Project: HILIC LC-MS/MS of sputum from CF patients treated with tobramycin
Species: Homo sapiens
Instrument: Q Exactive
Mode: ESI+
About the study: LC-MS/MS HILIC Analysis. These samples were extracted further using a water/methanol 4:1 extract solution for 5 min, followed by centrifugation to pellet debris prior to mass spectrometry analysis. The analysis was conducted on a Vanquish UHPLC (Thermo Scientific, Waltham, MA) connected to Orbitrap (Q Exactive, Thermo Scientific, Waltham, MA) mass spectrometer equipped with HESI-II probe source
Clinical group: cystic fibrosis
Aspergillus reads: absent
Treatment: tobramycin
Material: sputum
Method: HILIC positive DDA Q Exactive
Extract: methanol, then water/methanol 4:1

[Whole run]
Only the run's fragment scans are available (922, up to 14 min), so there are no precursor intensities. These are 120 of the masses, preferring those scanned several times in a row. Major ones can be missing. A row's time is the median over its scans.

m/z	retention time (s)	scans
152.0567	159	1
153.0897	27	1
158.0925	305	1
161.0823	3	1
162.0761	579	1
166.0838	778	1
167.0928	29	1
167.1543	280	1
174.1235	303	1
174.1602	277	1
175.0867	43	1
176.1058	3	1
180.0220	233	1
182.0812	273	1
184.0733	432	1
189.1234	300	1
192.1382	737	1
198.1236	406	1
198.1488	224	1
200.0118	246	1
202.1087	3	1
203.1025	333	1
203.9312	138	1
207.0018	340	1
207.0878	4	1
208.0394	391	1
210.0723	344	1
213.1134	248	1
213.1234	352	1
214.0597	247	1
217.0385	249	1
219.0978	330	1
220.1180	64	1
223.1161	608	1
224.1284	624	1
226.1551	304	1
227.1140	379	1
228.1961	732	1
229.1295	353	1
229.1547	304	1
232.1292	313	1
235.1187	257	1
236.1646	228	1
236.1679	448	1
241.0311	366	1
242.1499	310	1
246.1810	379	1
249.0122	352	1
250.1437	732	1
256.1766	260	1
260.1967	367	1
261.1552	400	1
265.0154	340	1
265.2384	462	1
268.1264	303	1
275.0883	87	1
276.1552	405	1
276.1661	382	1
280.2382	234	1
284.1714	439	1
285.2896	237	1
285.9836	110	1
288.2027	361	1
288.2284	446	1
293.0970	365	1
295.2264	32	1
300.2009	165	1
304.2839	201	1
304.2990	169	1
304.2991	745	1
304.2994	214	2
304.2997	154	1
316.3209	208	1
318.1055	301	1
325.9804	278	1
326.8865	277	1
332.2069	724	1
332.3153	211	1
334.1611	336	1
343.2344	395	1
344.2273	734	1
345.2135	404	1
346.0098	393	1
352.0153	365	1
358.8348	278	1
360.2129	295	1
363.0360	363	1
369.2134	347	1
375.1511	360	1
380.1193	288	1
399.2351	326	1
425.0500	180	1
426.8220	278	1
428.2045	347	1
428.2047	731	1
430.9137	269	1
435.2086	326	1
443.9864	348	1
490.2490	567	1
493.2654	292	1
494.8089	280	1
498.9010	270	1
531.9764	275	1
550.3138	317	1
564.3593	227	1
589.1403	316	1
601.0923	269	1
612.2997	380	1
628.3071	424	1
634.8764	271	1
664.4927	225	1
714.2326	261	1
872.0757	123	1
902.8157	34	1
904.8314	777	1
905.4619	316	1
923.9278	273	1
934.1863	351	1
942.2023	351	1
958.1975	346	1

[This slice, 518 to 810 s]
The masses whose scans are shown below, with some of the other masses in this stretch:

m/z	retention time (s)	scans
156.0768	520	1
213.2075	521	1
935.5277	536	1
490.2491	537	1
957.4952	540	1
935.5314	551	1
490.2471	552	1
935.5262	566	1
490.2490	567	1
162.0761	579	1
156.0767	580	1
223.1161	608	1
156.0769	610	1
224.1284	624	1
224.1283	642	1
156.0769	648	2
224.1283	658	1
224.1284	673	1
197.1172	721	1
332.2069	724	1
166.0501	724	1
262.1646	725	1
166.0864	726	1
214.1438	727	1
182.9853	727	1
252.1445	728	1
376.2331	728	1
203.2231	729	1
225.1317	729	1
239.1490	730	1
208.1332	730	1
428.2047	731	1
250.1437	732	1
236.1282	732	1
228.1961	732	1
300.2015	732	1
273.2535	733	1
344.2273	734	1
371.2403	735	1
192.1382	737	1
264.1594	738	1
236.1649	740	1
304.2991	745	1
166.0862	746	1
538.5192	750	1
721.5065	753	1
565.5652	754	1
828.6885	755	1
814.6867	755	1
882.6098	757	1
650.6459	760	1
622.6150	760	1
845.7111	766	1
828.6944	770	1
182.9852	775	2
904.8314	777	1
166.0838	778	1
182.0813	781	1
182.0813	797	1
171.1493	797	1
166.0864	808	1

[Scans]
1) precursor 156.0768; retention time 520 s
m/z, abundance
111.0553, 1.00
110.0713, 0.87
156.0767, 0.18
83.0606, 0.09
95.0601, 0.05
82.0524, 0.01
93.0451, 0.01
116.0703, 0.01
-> Likely histidine, NC(Cc1c[nH]cn1)C(=O)O (C6H9N3O2, [M+H]+). (p = 0.87).
Assigned peaks: 83.0606 = C4H7N2+ (piece *Cc1c[nH]cn1) | 95.0601 = C5H7N2+ | 110.0713 = C5H8N3+ histidine immonium | 111.0553 = C5H7N2O+ | 156.0767 = C6H10N3O2+ (precursor)
Candidates for C6H9N3O2 [M+H]+, with the chance of each: histidine, NC(Cc1c[nH]cn1)C(=O)O (0.87) | none of these (0.13)

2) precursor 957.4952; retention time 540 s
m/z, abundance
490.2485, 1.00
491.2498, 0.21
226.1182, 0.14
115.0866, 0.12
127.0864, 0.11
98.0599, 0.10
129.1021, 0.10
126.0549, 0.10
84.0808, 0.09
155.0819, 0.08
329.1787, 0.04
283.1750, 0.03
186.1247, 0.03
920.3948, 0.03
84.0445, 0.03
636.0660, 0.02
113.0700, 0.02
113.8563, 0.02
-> By mass alone: 115.0866 C5H11N2O+, 84.0808 C5H10N+. Formula: undetermined. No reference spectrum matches.

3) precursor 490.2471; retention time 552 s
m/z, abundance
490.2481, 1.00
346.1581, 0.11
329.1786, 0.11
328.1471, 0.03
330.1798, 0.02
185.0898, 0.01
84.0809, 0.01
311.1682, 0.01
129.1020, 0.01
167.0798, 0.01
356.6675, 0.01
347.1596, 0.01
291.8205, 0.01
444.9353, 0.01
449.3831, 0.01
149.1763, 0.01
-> Likely Tobramycin, NCC1OC(OC2C(N)CC(N)C(OC3OC(CO)C(O)C(N)C3O)C2O)C(N)CC1O (C18H37N5O9, [M+Na]+). (p = 0.88).
Assigned peaks: 84.0809 = C5H10N+ | 129.1020 = C6H13N2O+ | 167.0798 = C6H12N2NaO2+ | 185.0898 = C6H14N2NaO3+ | 311.1682 = C12H24N4NaO4+ | 329.1786 = C12H26N4NaO5+ | 490.2481 = C18H37N5NaO9+ (precursor)
Candidates for C18H37N5O9 [M+Na]+, with the chance of each: Tobramycin, NCC1OC(OC2C(N)CC(N)C(OC3OC(CO)C(O)C(N)C3O)C2O)C(N)CC1O (0.88) | none of these (0.12)

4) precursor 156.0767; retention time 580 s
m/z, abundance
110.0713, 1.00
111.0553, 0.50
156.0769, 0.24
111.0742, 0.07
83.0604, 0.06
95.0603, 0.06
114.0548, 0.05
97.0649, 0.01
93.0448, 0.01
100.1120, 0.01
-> Likely histidine, NC(Cc1c[nH]cn1)C(=O)O (C6H9N3O2, [M+H]+). (p = 0.89).
Assigned peaks: 83.0604 = C4H7N2+ (piece *Cc1c[nH]cn1) | 95.0603 = C5H7N2+ | 110.0713 = C5H8N3+ histidine immonium | 111.0553 = C5H7N2O+ | 114.0548 = C5H8NO2+ | 156.0769 = C6H10N3O2+ (precursor)
Candidates for C6H9N3O2 [M+H]+, with the chance of each: histidine, NC(Cc1c[nH]cn1)C(=O)O (0.89) | none of these (0.11)

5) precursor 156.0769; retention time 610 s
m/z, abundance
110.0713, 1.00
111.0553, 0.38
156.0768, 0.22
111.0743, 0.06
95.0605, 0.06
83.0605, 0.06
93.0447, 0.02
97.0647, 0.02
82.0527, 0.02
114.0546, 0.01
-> Formula C6H9N3O2, ion [M+H]+. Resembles histidine (NC(Cc1cnc[nH]1)C(=O)O) but not peak for peak; possibly an isomer.
Assigned peaks: 83.0605 = C4H7N2+ | 93.0447 = C5H5N2+ | 95.0605 = C5H7N2+ | 110.0713 = C5H8N3+ | 156.0768 = C6H10N3O2+ (precursor)

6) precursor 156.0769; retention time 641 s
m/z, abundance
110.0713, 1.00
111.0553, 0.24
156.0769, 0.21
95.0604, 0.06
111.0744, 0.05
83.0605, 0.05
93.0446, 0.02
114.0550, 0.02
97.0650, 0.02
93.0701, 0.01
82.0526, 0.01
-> Neutral formula C6H9N3O2 ([M+H]+); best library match histidine, SMILES NC(Cc1cnc[nH]1)C(=O)O.
Assigned peaks: 83.0605 = C4H7N2+ (piece *Cc1cnc[nH]1) | 93.0446 = C5H5N2+ | 95.0604 = C5H7N2+ | 110.0713 = C5H8N3+ histidine immonium | 156.0769 = C6H10N3O2+ (precursor)

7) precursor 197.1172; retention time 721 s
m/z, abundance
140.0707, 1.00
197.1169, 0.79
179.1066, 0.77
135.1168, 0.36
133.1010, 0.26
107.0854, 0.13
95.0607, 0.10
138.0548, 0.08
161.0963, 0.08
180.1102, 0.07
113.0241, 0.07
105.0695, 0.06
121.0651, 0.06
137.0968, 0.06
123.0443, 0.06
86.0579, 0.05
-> Likely Loliolide, CC1(C)CC(O)CC2(C)OC(=O)C=C12 (C11H16O3, [M+H]+). (p = 0.72).
Assigned peaks: 105.0695 = C8H9+ | 107.0854 = C8H11+ | 113.0241 = C5H5O3+ | 121.0651 = C8H9O+ | 123.0443 = C7H7O2+ | 133.1010 = C10H13+ | 135.1168 = C10H15+ | 137.0968 = C9H13O+ | 161.0963 = C11H13O+ | 179.1066 = C11H15O2+ | 197.1169 = C11H17O3+ (precursor)
Candidates for C11H16O3 [M+H]+, with the chance of each: Loliolide, CC1(C)CC(O)CC2(C)OC(=O)C=C12 (0.72) | 9-ethyl-9-hydroxy-4-oxatricyclo[5.2.1.02,6]decan-3-one, CCC1(O)CC2CC1C1C(=O)OCC21 (0.05) | 8-ethyl-8-hydroxy-4-oxatricyclo[5.2.1.02,6]decan-3-one, CCC1(O)CC2CC1C1COC(=O)C21 (0.05) | 1-ethyl-9-hydroxy-4-oxatricyclo[5.2.1.02,6]decan-3-one, CCC12CC(CC1O)C1COC(=O)C12 (0.03) | none of these (0.15)

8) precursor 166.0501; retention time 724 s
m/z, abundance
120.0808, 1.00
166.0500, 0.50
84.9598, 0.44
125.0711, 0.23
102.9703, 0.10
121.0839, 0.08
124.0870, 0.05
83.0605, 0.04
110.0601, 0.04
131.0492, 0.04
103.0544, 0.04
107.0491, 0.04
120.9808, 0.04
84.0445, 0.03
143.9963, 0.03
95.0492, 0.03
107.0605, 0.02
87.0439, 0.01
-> Best ion formula, uncertain: C8H8NO3+. Some main peaks are unassigned, so the spectrum may be mixed.

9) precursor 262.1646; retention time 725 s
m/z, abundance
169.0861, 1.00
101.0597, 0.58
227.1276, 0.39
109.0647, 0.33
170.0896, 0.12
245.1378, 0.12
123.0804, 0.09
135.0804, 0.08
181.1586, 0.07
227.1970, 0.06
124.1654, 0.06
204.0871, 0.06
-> Composition C12H24NO5+; not identified further. (p = 1.00).
Assigned peaks: 101.0597 = C5H9O2+ | 109.0647 = C7H9O+ | 123.0804 = C8H11O+ | 135.0804 = C9H11O+ | 169.0861 = C9H13O3+ | 204.0871 = C8H14NO5+ | 227.1276 = C12H19O4+ | 245.1378 = C12H21O5+

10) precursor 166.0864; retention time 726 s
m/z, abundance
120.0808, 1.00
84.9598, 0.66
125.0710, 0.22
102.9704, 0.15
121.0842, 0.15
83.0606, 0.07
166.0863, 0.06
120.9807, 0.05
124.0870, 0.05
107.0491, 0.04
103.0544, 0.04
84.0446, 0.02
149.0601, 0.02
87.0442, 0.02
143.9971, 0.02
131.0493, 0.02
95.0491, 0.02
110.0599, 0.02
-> Tentatively Phenylalanine, NC(Cc1ccccc1)C(=O)O or a related isomer (C9H11NO2, [M+H]+).

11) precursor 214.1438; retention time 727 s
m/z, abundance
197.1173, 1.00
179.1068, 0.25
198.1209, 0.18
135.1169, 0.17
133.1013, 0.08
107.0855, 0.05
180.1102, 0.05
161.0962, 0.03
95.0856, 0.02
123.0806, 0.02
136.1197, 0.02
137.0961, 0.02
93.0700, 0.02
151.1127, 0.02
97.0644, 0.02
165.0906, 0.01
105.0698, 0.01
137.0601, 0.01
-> Likely Loliolide, CC1(C)CC(O)CC2(C)OC(=O)C=C12 (C11H16O3, [M+NH4]+). (p = 0.75).
Assigned peaks: 107.0855 = C8H11+ | 133.1013 = C10H13+ | 135.1169 = C10H15+ | 179.1068 = C11H15O2+ | 197.1173 = C11H17O3+
Candidates for C11H16O3 [M+NH4]+, with the chance of each: Loliolide, CC1(C)CC(O)CC2(C)OC(=O)C=C12 (0.75) | 8-hydroxy-5,5-dimethyl-4-oxatricyclo[5.2.1.02,6]decan-3-one, CC1(C)OC(=O)C2C3CC(O)C(C3)C21 (0.07) | none of these (0.18)

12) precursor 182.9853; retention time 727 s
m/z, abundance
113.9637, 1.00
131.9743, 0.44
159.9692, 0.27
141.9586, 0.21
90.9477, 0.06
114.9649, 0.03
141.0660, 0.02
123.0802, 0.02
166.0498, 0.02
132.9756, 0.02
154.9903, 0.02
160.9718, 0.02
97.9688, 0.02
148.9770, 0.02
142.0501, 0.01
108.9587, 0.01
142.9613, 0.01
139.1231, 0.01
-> Likely inorganic or metal-containing ion. (p = 0.80)

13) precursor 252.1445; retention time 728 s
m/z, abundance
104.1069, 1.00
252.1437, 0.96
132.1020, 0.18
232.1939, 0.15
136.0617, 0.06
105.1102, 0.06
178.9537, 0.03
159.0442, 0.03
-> Ion C10H22NO6+, likely [M]+ of C10H22NO6; structure open. (p = 0.78).
Assigned peaks: 104.1069 = C5H14NO+ | 132.1020 = C6H14NO2+ | 252.1437 = C10H22NO6+ (precursor)
Candidates for C10H22NO6 [M]+, with the chance of each: C[N+](C)(C)CCOC(=O)C(O)C(O)C(O)CO (in silico) (0.20) | none of these (0.80)

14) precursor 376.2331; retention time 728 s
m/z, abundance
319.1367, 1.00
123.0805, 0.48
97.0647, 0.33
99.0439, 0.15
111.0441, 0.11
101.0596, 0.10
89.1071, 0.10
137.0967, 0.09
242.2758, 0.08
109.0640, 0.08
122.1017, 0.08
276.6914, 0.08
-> Best ion formula, uncertain: C18H34NO7+. This spectrum alone may not be enough to confirm it. (p = 0.55).
Assigned peaks: 97.0647 = C6H9O+ | 99.0439 = C5H7O2+ | 101.0596 = C5H9O2+ | 109.0640 = C7H9O+ | 111.0441 = C6H7O2+ | 123.0805 = C8H11O+ | 137.0967 = C9H13O+

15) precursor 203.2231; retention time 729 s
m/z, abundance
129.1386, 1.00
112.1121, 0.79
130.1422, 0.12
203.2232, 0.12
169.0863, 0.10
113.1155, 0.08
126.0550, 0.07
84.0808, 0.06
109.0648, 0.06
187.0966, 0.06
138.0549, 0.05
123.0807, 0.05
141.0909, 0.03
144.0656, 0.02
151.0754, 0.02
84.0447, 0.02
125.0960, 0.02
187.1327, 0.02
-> Likely Spermine, NCCCNCCCCNCCCN (C10H26N4, [M+H]+). (p = 0.82).
Assigned peaks: 84.0808 = C5H10N+ | 129.1386 = C7H17N2+ (piece *CCCCNCCCN) | 203.2232 = C10H27N4+ (precursor)
Candidates for C10H26N4 [M+H]+, with the chance of each: Spermine, NCCCNCCCCNCCCN (0.82) | none of these (0.18)

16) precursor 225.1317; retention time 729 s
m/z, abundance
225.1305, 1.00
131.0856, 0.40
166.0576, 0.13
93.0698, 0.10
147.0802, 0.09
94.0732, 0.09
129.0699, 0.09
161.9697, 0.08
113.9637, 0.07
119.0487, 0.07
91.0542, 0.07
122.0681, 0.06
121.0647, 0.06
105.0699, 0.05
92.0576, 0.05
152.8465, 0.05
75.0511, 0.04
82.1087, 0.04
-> Best ion formula, uncertain: C12H18NO3+. What was isolated is the M+1 isotope of that ion. (p = 0.86)

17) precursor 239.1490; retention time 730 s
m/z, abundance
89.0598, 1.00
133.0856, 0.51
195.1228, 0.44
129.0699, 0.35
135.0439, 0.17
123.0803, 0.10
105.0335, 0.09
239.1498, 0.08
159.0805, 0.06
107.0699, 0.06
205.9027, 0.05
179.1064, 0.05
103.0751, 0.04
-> Likely pentaethylene glycol, OCCOCCOCCOCCOCCO (C10H22O6, [M+H]+). (p = 0.82).
Assigned peaks: 89.0598 = C4H9O2+ (piece *CCOCCO) | 103.0751 = C5H11O2+ | 105.0335 = C7H5O+ | 107.0699 = C4H11O3+ (piece *OCCOCCO) | 123.0803 = C8H11O+ | 133.0856 = C6H13O3+ (piece *CCOCCOCCO) | 195.1228 = C8H19O5+ | 239.1498 = C10H23O6+ (precursor)
Candidates for C10H22O6 [M+H]+, with the chance of each: pentaethylene glycol, OCCOCCOCCOCCOCCO (0.82) | none of these (0.18)

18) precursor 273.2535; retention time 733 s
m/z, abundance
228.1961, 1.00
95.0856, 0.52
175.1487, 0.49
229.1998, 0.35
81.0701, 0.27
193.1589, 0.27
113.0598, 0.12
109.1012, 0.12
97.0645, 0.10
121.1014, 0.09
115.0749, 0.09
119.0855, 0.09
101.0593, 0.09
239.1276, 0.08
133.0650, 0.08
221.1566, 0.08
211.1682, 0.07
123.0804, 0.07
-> Precursor loses C2H7N to 228.1961. By mass alone: 109.1012 C8H13+, 95.0856 C7H11+, 81.0701 C6H9+. Candidate ion formulas, none certain: C15H33N2O2+ 0.11. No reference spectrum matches.

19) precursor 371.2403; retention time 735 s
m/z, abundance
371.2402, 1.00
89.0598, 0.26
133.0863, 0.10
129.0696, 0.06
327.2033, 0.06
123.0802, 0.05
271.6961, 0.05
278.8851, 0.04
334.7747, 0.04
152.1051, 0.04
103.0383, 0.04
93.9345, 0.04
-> By mass alone: 133.0863 C6H13O3+, 129.0696 C10H9+, 103.0383 C4H7O3+, 89.0598 C4H9O2+. Commonly read as 133.0863 (polyethylene glycol unit), 89.0598 (polyethylene glycol unit), though other structures fit. Formula: undetermined. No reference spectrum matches.

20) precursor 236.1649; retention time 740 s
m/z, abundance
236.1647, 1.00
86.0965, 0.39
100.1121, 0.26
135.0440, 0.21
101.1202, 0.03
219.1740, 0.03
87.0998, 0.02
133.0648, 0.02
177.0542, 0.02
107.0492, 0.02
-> Tentatively (4-carboxyphenyl)methyl-triethylazanium, CC[N+](CC)(CC)Cc1ccc(C(=O)O)cc1 (C14H22NO2, [M]+). (p = 0.51).
Assigned peaks: 86.0965 = C5H12N+ | 100.1121 = C6H14N+ | 107.0492 = C7H7O+ | 133.0648 = C9H9O+ | 135.0440 = C8H7O2+ | 236.1647 = C14H22NO2+ (precursor)
Candidates for C14H22NO2 [M]+, with the chance of each: (4-carboxyphenyl)methyl-triethylazanium, CC[N+](CC)(CC)Cc1ccc(C(=O)O)cc1 (0.51) | none of these (0.49)

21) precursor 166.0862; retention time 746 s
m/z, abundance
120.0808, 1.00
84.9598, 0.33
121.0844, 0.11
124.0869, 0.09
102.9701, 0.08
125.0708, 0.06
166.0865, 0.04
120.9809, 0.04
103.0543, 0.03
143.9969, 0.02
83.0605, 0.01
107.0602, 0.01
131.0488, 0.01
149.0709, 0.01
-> Tentatively Phenylalanine, NC(Cc1ccccc1)C(=O)O or a related isomer (C9H11NO2, [M+H]+). (p = 0.68).
Assigned peaks: 120.0808 = C8H10N+ | 166.0865 = C9H12NO2+ (precursor)
Candidates for C9H11NO2 [M+H]+, with the chance of each: Phenylalanine, NC(Cc1ccccc1)C(=O)O (0.45) | none of these (0.55)

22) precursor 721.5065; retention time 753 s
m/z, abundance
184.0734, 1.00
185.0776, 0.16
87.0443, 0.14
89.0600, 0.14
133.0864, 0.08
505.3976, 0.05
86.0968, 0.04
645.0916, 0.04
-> By mass alone: 133.0864 C6H13O3+, 89.0600 C4H9O2+, 87.0443 C4H7O2+. Formula: undetermined. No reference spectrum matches.

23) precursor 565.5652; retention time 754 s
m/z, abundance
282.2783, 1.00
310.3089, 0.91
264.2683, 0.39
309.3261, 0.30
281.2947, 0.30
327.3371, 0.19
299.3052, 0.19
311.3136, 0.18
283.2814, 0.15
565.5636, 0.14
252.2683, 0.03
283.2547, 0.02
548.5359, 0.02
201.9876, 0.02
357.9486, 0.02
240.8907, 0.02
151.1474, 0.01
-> Tentatively N-[2-(hexadecanoylamino)ethyl]octadecanamide, CCCCCCCCCCCCCCCCCC(=O)NCCNC(=O)CCCCCCCCCCCCCCC or a related isomer (C36H72N2O2, [M+H]+). (p = 0.52). Likely class: Fatty Acyls.
Assigned peaks: 264.2683 = C18H34N+ | 281.2947 = C18H37N2+ | 282.2783 = C18H36NO+ | 299.3052 = C18H39N2O+ | 309.3261 = C20H41N2+ | 310.3089 = C20H40NO+ | 327.3371 = C20H43N2O+ | 565.5636 = C36H73N2O2+ (precursor)
Candidates for C36H72N2O2 [M+H]+, with the chance of each: N-[2-(hexadecanoylamino)ethyl]octadecanamide, CCCCCCCCCCCCCCCCCC(=O)NCCNC(=O)CCCCCCCCCCCCCCC (0.43) | none of these (0.57)

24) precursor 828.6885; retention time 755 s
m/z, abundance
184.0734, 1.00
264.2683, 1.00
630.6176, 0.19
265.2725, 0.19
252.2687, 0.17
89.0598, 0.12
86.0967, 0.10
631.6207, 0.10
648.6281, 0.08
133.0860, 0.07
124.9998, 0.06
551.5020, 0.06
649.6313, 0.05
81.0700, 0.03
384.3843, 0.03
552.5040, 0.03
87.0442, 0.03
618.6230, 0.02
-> By mass alone: 133.0860 C6H13O3+, 89.0598 C4H9O2+, 86.0967 C5H12N+. Formula: undetermined. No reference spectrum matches.

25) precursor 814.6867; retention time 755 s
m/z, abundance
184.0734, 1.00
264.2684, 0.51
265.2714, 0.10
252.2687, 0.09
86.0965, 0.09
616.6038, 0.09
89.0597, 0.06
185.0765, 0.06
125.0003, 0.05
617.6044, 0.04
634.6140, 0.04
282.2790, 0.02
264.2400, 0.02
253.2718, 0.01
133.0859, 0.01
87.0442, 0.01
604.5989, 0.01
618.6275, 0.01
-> Tentatively the lipid SM 42:2;O2 (C47H93N2O6P, [M+H]+). What was isolated is the M+1 isotope of that ion. (p = 0.59)

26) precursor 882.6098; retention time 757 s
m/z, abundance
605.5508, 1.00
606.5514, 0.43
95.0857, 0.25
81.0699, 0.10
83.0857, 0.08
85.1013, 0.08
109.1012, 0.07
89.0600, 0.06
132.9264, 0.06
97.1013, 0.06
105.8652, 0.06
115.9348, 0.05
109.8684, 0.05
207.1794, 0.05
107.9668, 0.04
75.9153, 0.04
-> Level 3: PI 36:1 | C45H85O13P | [M+NH4]+.
Assigned peaks: 81.0699 = C6H9+ | 83.0857 = C6H11+ | 85.1013 = C6H13+ | 95.0857 = C7H11+ | 97.1013 = C7H13+ | 109.1012 = C8H13+ | 605.5508 = C39H73O4+

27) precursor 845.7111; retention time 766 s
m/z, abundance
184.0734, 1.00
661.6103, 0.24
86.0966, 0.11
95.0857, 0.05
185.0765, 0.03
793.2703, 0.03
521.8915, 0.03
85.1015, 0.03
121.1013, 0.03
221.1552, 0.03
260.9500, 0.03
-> By mass alone: 95.0857 C7H11+, 86.0966 C5H12N+. Formula: undetermined. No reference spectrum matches.

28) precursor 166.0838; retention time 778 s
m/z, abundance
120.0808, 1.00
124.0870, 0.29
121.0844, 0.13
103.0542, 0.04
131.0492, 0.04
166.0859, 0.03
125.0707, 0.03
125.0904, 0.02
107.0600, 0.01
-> Composition C9H12NO2+; not identified further. (p = 0.92).
Assigned peaks: 103.0542 = C8H7+ | 120.0808 = C8H10N+ | 131.0492 = C9H7O+ | 166.0859 = C9H12NO2+ (precursor)

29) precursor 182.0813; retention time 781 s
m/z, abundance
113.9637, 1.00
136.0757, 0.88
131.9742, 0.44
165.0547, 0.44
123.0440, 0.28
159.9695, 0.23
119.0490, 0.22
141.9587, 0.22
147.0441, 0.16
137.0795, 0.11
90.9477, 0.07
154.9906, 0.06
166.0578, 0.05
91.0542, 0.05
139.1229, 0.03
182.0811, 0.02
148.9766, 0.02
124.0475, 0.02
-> Composition C9H12NO3+; not identified further. Some main peaks are unassigned, so the spectrum may be mixed.

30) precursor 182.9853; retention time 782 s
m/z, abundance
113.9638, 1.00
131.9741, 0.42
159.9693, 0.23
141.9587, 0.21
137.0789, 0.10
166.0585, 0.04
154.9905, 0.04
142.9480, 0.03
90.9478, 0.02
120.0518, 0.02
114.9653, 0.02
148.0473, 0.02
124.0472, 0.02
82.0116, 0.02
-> Likely inorganic or metal-containing ion. (p = 0.80)

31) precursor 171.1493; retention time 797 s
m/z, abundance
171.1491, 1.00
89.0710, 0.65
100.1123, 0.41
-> Ion C9H19N2O+, likely [M+H]+ of C9H18N2O; structure open. (p = 0.97).
Assigned peaks: 89.0710 = C3H9N2O+ | 100.1123 = C6H14N+ | 171.1491 = C9H19N2O+ (precursor)
Candidates for C9H18N2O [M+H]+, with the chance of each: 1-Cyclohexyl-3-ethylurea, CCNC(=O)NC1CCCCC1 (0.12) | 2-amino-N-cyclohexylpropanamide, CC(N)C(=O)NC1CCCCC1 (0.07) | none of these (0.81)

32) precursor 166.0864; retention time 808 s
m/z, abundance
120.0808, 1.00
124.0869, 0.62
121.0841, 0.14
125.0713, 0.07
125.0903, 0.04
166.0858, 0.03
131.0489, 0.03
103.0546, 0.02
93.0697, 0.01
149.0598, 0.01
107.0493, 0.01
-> Tentatively Phenylalanine, NC(Cc1ccccc1)C(=O)O or a related isomer (C9H11NO2, [M+H]+). (p = 0.68).
Assigned peaks: 120.0808 = C8H10N+ | 166.0858 = C9H12NO2+ (precursor)
Candidates for C9H11NO2 [M+H]+, with the chance of each: Phenylalanine, NC(Cc1ccccc1)C(=O)O (0.47) | none of these (0.53)

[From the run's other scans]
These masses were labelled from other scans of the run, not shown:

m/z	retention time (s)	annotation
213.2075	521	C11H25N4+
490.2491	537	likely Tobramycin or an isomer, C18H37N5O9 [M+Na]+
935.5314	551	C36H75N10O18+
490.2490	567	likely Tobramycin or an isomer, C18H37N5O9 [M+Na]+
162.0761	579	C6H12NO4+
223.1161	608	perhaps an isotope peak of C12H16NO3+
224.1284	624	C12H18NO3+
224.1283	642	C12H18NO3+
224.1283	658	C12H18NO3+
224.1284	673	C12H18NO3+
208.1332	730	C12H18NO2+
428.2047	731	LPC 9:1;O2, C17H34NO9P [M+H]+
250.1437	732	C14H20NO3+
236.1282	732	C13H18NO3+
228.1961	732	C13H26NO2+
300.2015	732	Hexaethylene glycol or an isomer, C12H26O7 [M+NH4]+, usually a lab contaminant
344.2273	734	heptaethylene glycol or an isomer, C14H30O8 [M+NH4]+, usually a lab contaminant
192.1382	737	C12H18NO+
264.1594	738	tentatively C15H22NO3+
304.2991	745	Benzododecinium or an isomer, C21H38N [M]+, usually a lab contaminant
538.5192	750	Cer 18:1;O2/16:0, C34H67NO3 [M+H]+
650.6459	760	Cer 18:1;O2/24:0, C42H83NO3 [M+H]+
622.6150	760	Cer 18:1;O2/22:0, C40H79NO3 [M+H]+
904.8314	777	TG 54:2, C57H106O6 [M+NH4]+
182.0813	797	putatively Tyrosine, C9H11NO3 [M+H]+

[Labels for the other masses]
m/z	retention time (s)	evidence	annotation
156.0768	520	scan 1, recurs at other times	likely histidine, C6H9N3O2 [M+H]+ (perhaps background, or a peak's tail)
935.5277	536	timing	probably [2M+H]+ of the molecule that gives 490.2491 (likely Tobramycin or an isomer)
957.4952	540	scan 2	unknown
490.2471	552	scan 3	likely Tobramycin, C18H37N5O9 [M+Na]+
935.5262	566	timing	probably [2M+H]+ of the molecule that gives 490.2490 (likely Tobramycin or an isomer)
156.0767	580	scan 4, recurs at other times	likely histidine, C6H9N3O2 [M+H]+ (perhaps background, or a peak's tail)
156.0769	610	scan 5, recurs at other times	tentatively histidine or an isomer, C6H9N3O2 [M+H]+ (perhaps background, or a peak's tail)
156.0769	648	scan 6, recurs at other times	putatively histidine, C6H9N3O2 [M+H]+ (perhaps background, or a peak's tail)
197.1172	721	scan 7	likely Loliolide, C11H16O3 [M+H]+
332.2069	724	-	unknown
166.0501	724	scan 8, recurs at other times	tentatively C8H8NO3+ (the spectrum may be mixed) (perhaps background, or a peak's tail)
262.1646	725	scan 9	C12H24NO5+
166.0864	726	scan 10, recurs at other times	tentatively Phenylalanine or an isomer, C9H11NO2 [M+H]+ (perhaps background, or a peak's tail)
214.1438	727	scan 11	likely Loliolide, C11H16O3 [M+NH4]+
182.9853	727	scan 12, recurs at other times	probably an inorganic or metal-containing ion (perhaps background, or a peak's tail)
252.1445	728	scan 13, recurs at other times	probably C10H22NO6 [M]+ (perhaps background, or a peak's tail)
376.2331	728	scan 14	tentatively C18H34NO7+
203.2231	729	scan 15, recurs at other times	likely Spermine, C10H26N4 [M+H]+ (perhaps background, or a peak's tail)
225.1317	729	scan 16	perhaps an isotope peak of C12H18NO3+
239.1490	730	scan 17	likely pentaethylene glycol, C10H22O6 [M+H]+, usually a lab contaminant
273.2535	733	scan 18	unknown
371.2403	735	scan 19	unknown
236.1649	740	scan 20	tentatively (4-carboxyphenyl)methyl-triethylazanium, C14H22NO2 [M]+, usually a lab contaminant
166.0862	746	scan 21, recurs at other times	tentatively Phenylalanine or an isomer, C9H11NO2 [M+H]+ (perhaps background, or a peak's tail)
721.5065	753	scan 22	unknown
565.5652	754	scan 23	tentatively N-[2-(hexadecanoylamino)ethyl]octadecanamide or an isomer, C36H72N2O2 [M+H]+, usually a lab contaminant
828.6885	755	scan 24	unknown
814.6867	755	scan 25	perhaps an isotope peak of C47H94N2O6P+
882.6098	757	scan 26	PI 36:1, C45H85O13P [M+NH4]+
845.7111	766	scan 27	unknown
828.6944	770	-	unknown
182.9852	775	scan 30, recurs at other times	probably an inorganic or metal-containing ion (perhaps background, or a peak's tail)
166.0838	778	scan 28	C9H12NO2+
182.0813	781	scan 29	probably C9H12NO3+ (the spectrum may be mixed)
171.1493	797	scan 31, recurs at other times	probably C9H18N2O [M+H]+ (perhaps background, or a peak's tail)
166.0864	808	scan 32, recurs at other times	tentatively Phenylalanine or an isomer, C9H11NO2 [M+H]+ (perhaps background, or a peak's tail)

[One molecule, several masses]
- At 537 s, 2 masses probably come from one molecule, likely Tobramycin or an isomer (C18H37N5O9): 490.2491 [M+Na]+ and 935.5277 [2M+H]+.
- At 567 s, 2 masses probably come from one molecule, likely Tobramycin or an isomer (C18H37N5O9): 490.2490 [M+Na]+ and 935.5262 [2M+H]+.